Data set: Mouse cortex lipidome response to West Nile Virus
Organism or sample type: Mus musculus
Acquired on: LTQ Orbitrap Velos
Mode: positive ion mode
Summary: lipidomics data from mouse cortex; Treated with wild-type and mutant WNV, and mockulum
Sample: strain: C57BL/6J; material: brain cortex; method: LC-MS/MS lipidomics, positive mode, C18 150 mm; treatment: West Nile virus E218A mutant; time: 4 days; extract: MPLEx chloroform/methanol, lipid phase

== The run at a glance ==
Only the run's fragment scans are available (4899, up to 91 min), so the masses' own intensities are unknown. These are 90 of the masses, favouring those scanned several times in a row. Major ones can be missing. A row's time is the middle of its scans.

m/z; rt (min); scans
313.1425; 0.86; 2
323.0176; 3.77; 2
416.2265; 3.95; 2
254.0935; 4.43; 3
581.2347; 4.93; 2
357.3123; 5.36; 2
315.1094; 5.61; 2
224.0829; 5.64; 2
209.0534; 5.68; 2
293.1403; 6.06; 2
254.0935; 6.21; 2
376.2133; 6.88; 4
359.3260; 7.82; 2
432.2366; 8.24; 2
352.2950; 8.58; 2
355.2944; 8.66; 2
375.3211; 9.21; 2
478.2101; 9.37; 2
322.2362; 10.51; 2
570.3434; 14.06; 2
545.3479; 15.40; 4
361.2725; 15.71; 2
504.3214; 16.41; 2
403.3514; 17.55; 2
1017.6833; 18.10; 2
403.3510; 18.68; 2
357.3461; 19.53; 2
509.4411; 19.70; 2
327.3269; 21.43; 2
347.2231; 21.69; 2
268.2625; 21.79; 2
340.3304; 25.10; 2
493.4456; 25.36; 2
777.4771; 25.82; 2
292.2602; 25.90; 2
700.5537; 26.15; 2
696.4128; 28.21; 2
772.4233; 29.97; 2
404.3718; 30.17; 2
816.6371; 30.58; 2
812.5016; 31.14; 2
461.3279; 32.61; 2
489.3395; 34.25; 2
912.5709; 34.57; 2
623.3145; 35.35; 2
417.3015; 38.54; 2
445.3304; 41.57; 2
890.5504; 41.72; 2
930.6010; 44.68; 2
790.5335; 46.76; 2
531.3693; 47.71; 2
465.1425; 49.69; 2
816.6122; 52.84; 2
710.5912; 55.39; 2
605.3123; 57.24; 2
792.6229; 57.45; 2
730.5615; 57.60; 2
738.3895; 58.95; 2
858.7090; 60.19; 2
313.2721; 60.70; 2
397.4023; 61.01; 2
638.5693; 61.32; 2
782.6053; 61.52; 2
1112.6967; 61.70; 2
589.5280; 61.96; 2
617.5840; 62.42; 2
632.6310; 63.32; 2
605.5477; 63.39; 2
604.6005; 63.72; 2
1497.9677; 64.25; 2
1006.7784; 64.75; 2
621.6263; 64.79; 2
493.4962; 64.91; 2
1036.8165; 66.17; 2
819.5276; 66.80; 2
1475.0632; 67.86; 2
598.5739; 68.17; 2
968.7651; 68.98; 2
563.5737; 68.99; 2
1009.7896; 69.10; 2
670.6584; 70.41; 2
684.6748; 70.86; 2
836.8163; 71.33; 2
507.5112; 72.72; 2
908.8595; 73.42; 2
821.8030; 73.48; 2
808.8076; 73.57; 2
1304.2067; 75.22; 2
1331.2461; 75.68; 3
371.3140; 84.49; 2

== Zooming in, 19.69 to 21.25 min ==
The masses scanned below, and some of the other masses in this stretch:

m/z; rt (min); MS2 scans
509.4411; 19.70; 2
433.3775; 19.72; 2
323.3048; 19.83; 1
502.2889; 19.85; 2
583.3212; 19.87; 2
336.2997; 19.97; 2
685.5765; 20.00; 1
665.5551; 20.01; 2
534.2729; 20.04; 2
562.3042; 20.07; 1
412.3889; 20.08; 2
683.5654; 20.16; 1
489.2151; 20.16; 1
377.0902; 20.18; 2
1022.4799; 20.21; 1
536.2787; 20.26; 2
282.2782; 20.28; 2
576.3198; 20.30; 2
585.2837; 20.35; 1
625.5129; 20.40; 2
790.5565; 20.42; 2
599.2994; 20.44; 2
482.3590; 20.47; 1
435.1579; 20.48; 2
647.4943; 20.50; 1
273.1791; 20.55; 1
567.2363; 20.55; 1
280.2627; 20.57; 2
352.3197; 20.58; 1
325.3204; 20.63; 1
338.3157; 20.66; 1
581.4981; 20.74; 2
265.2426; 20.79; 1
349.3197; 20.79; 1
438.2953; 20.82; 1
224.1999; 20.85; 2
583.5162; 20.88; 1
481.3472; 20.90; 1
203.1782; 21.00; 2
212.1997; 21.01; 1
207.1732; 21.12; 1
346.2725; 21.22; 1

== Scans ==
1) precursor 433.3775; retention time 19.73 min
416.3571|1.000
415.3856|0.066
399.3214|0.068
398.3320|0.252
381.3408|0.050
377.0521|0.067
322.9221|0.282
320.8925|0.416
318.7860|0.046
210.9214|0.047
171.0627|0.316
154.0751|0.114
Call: Best ion formula, uncertain: C27H49N2O2+.

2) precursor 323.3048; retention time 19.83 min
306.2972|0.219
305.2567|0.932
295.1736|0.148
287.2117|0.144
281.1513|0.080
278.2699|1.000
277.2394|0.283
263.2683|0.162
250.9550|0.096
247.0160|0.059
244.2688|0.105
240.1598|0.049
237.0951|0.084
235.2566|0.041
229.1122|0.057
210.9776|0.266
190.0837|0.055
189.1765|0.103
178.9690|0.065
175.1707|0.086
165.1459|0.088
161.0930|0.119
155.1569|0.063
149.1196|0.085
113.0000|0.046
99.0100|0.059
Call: Best ion formula, uncertain: C20H39N2O+.

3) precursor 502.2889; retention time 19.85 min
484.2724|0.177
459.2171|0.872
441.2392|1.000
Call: The ion is C23H46NNaO7P+. A better scan would help confirm this.

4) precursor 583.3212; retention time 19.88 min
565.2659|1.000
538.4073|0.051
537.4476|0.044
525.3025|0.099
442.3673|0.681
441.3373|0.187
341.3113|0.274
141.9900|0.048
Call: Best ion formula, uncertain: C27H52O11P+. A better scan would help confirm this.

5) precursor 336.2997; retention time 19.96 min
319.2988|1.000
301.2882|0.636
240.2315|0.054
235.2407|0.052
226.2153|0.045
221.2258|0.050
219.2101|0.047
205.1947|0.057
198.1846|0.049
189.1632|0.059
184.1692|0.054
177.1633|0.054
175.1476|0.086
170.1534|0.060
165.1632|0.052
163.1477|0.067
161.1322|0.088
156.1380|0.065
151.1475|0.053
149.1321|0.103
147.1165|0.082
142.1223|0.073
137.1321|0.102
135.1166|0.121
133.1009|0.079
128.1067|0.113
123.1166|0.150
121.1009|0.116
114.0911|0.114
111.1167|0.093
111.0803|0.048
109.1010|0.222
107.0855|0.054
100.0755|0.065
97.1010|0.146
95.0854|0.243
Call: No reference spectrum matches. Formula: undetermined. Fragments with one fitting formula: 170.1534 C10H20NO+, 165.1632 C12H21+, 163.1477 C12H19+, 161.1322 C12H17+, 156.1380 C9H18NO+, 151.1475 C11H19+, 149.1321 C11H17+, 147.1165 C11H15+, 142.1223 C8H16NO+, 137.1321 C10H17+, 135.1166 C10H15+, 133.1009 C10H13+, 128.1067 C7H14NO+, 123.1166 C9H15+, 121.1009 C9H13+, 114.0911 C6H12NO+, 111.1167 C8H15+, 109.1010 C8H13+, 107.0855 C8H11+, 100.0755 C5H10NO+, 97.1010 C7H13+, 95.0854 C7H11+.

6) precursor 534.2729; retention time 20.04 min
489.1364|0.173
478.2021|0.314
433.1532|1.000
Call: Best ion formula, uncertain: C34H36N3O3+. A better scan would help confirm this.
Peak assignments: 433.1532 C28H21N2O3+

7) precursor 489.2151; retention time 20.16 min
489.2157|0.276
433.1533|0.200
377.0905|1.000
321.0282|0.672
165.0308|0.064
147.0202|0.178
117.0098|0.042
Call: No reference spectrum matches. Tentative formulas, best first: C23H39O7P2+, score 0.28. Mass differences fit C4H8 to 433.1533.

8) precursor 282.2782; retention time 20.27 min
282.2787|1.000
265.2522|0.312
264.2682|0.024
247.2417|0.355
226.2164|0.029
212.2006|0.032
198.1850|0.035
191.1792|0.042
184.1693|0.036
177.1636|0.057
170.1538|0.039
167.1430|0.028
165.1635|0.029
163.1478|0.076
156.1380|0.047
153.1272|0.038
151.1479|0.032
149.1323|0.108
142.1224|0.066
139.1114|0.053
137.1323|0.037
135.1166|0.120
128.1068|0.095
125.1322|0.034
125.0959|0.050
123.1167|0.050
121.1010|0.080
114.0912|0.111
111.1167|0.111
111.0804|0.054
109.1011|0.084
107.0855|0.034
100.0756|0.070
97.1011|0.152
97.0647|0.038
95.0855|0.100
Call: Tentatively the lipid FA 18:1 amide (C18H35NO, [M+H]+).
Peak assignments: 282.2787 precursor; 265.2522 C18H33O+ (loss of NH3); 264.2682 C18H34N+ (loss of H2O); 247.2417 C18H31+ (loss of H2O + NH3); 226.2164 C14H28NO+ (loss of C4H8); 212.2006 C13H26NO+ (loss of C5H10); 198.1850 C12H24NO+ (loss of C6H12); 184.1693 C11H22NO+ (loss of C7H14); 170.1538 C10H20NO+; 167.1430 C11H19O+; 165.1635 C12H21+; 156.1380 C9H18NO+; 153.1272 C10H17O+; 151.1479 C11H19+; 149.1323 C11H17+; 142.1224 C8H16NO+; 139.1114 C9H15O+; 137.1323 C10H17+; 135.1166 C10H15+; 128.1068 C7H14NO+; 125.1322 C9H17+; 125.0959 C8H13O+; 123.1167 C9H15+; 121.1010 C9H13+; 114.0912 C6H12NO+; 111.1167 C8H15+; 111.0804 C7H11O+; 109.1011 C8H13+; 107.0855 C8H11+; 100.0756 C5H10NO+; 97.1011 C7H13+; 97.0647 C6H9O+; 95.0855 C7H11+

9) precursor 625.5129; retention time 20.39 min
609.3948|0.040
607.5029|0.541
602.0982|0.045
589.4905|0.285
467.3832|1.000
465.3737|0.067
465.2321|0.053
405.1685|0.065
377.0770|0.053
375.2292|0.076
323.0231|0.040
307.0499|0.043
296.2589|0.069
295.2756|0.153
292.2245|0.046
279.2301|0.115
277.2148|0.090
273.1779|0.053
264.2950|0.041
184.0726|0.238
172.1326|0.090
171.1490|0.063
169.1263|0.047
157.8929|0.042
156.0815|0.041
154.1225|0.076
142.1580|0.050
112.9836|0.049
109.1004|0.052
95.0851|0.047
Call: C36H69N2O6+; most likely C36H68N2O6 as [M+H]+. No structure assigned.
Peak assignments: 607.5029 C36H67N2O5+ (loss of H2O); 589.4905 C36H65N2O4+ (loss of 2 H2O); 467.3832 C27H51N2O4+; 296.2589 C18H34NO2+; 277.2148 C18H29O2+; 172.1326 C9H18NO2+; 171.1490 C9H19N2O+; 154.1225 C9H16NO+; 142.1580 C9H20N+; 109.1004 C8H13+; 95.0851 C7H11+

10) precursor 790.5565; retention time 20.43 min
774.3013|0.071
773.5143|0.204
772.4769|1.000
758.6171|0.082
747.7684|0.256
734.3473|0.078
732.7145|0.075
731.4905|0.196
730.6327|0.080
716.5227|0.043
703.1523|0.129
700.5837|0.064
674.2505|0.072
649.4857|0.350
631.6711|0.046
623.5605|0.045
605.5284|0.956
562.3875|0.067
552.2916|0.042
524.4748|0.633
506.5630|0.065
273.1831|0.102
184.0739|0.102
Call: Best ion formula, uncertain: C42H81NO10P+.

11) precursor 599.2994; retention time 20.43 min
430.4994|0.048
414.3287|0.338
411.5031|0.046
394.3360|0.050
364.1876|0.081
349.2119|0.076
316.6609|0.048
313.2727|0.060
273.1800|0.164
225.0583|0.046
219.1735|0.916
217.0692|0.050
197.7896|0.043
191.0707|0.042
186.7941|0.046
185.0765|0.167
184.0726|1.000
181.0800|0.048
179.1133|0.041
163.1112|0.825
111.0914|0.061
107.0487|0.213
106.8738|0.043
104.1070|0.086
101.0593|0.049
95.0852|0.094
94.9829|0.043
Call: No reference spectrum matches. Formula: undetermined. Fragments with one fitting formula: 163.1112 C11H15O+, 111.0914 C6H11N2+, 107.0487 C7H7O+, 104.1070 C5H14NO+, 95.0852 C7H11+.

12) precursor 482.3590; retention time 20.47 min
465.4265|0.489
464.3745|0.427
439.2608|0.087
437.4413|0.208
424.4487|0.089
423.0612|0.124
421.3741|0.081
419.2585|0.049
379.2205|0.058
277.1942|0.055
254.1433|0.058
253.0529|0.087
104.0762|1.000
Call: The ion is C24H53NO6P+. A better scan would help confirm this.

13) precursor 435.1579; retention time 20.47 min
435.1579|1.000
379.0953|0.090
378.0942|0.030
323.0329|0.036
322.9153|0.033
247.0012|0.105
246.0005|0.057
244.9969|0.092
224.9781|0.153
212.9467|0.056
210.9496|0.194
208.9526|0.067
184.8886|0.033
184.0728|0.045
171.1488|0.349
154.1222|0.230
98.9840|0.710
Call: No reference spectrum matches. Formula: undetermined. Mass differences fit C4H8 to 379.0953. Fragments with one fitting formula: 171.1488 C9H19N2O+, 154.1222 C9H16NO+.

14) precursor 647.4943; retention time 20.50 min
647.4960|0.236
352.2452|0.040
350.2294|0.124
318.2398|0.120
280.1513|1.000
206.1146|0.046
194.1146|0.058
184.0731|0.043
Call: C36H68N2NaO6+; most likely C36H68N2O6 as [M+Na]+. No structure assigned.
Peak assignments: 647.4960 precursor; 352.2452 C18H35NNaO4+; 350.2294 C18H33NNaO4+; 318.2398 C18H33NNaO2+; 280.1513 C13H23NNaO4+; 206.1146 C10H17NNaO2+; 194.1146 C9H17NNaO2+

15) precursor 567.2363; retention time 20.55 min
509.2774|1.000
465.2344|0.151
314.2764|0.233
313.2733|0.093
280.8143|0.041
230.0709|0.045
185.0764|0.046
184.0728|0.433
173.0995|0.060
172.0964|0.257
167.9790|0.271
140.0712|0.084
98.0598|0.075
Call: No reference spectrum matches. Formula: undetermined. Fragments with one fitting formula: 172.0964 C8H14NO3+, 98.0598 C5H8NO+.

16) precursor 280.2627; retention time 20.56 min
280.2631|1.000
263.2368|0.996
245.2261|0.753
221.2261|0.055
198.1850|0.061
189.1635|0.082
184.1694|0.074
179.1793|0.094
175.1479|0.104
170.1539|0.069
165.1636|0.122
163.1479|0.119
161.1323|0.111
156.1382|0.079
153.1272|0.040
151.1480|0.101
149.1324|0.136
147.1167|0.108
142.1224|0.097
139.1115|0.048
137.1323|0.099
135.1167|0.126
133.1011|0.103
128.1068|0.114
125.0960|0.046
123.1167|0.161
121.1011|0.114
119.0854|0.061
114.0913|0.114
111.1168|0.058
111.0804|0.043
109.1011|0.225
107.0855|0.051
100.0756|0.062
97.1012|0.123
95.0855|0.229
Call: Likely the lipid FA 18:2 amide (C18H33NO, [M+H]+).
Peak assignments: 280.2631 precursor; 263.2368 C18H31O+ (loss of NH3); 245.2261 C18H29+ (loss of H2O + NH3); 221.2261 C16H29+ (loss of C2H5NO); 198.1850 C12H24NO+ (loss of C6H10); 184.1694 C11H22NO+ (loss of C7H12); 179.1793 C13H23+; 170.1539 C10H20NO+; 165.1636 C12H21+; 163.1479 C12H19+; 156.1382 C9H18NO+; 153.1272 C10H17O+; 151.1480 C11H19+; 149.1324 C11H17+; 147.1167 C11H15+; 142.1224 C8H16NO+; 139.1115 C9H15O+; 137.1323 C10H17+; 135.1167 C10H15+; 133.1011 C10H13+; 128.1068 C7H14NO+; 125.0960 C8H13O+; 123.1167 C9H15+; 121.1011 C9H13+; 119.0854 C9H11+; 114.0913 C6H12NO+; 111.1168 C8H15+; 111.0804 C7H11O+; 109.1011 C8H13+; 107.0855 C8H11+; 100.0756 C5H10NO+; 97.1012 C7H13+; 95.0855 C7H11+

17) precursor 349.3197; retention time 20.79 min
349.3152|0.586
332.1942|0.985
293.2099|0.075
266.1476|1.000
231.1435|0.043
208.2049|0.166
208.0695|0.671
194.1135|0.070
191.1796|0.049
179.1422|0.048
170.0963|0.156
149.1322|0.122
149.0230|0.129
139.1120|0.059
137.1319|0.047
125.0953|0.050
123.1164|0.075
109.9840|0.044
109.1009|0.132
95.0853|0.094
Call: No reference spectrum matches. Formula: undetermined. Fragments with one fitting formula: 149.1322 C11H17+, 139.1120 C9H15O+, 123.1164 C9H15+, 109.1009 C8H13+, 95.0853 C7H11+.

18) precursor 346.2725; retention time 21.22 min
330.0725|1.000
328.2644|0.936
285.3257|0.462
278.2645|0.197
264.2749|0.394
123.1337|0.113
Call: Best ion formula, uncertain: C22H36NO2+.

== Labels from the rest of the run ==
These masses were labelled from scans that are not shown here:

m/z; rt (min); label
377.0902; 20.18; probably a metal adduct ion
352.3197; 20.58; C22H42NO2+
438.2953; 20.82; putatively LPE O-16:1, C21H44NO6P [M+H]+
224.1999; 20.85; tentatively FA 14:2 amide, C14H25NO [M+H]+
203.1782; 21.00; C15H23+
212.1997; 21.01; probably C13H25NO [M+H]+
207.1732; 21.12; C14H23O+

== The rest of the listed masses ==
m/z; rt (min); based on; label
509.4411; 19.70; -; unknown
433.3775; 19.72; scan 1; tentatively C27H49N2O2+
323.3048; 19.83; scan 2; tentatively C20H39N2O+
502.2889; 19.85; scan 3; probably C23H46NNaO7P+
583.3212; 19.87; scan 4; tentatively C27H52O11P+
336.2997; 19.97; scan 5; unknown
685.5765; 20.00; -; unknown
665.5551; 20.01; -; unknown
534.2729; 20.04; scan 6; tentatively C34H36N3O3+
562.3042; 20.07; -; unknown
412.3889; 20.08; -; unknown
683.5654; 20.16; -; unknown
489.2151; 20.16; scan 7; unknown
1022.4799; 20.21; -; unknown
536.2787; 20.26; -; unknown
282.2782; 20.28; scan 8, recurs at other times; tentatively FA 18:1 amide, C18H35NO [M+H]+, usually a lab contaminant (perhaps background, or a peak's tail)
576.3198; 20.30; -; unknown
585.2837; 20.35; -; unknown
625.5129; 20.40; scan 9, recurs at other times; probably C36H68N2O6 [M+H]+ (perhaps background, or a peak's tail)
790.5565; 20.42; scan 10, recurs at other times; tentatively C42H81NO10P+ (perhaps background, or a peak's tail)
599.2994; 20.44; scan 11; unknown
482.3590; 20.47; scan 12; probably C24H53NO6P+
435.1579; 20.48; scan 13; unknown
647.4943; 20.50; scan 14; probably C36H68N2O6 [M+Na]+
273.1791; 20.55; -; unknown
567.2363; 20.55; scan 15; unknown
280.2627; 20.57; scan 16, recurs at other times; likely FA 18:2 amide, C18H33NO [M+H]+ (perhaps background, or a peak's tail)
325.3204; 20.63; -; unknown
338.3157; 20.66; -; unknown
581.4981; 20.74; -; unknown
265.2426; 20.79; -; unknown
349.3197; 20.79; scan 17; unknown
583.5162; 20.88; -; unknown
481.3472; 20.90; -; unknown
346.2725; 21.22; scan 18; tentatively C22H36NO2+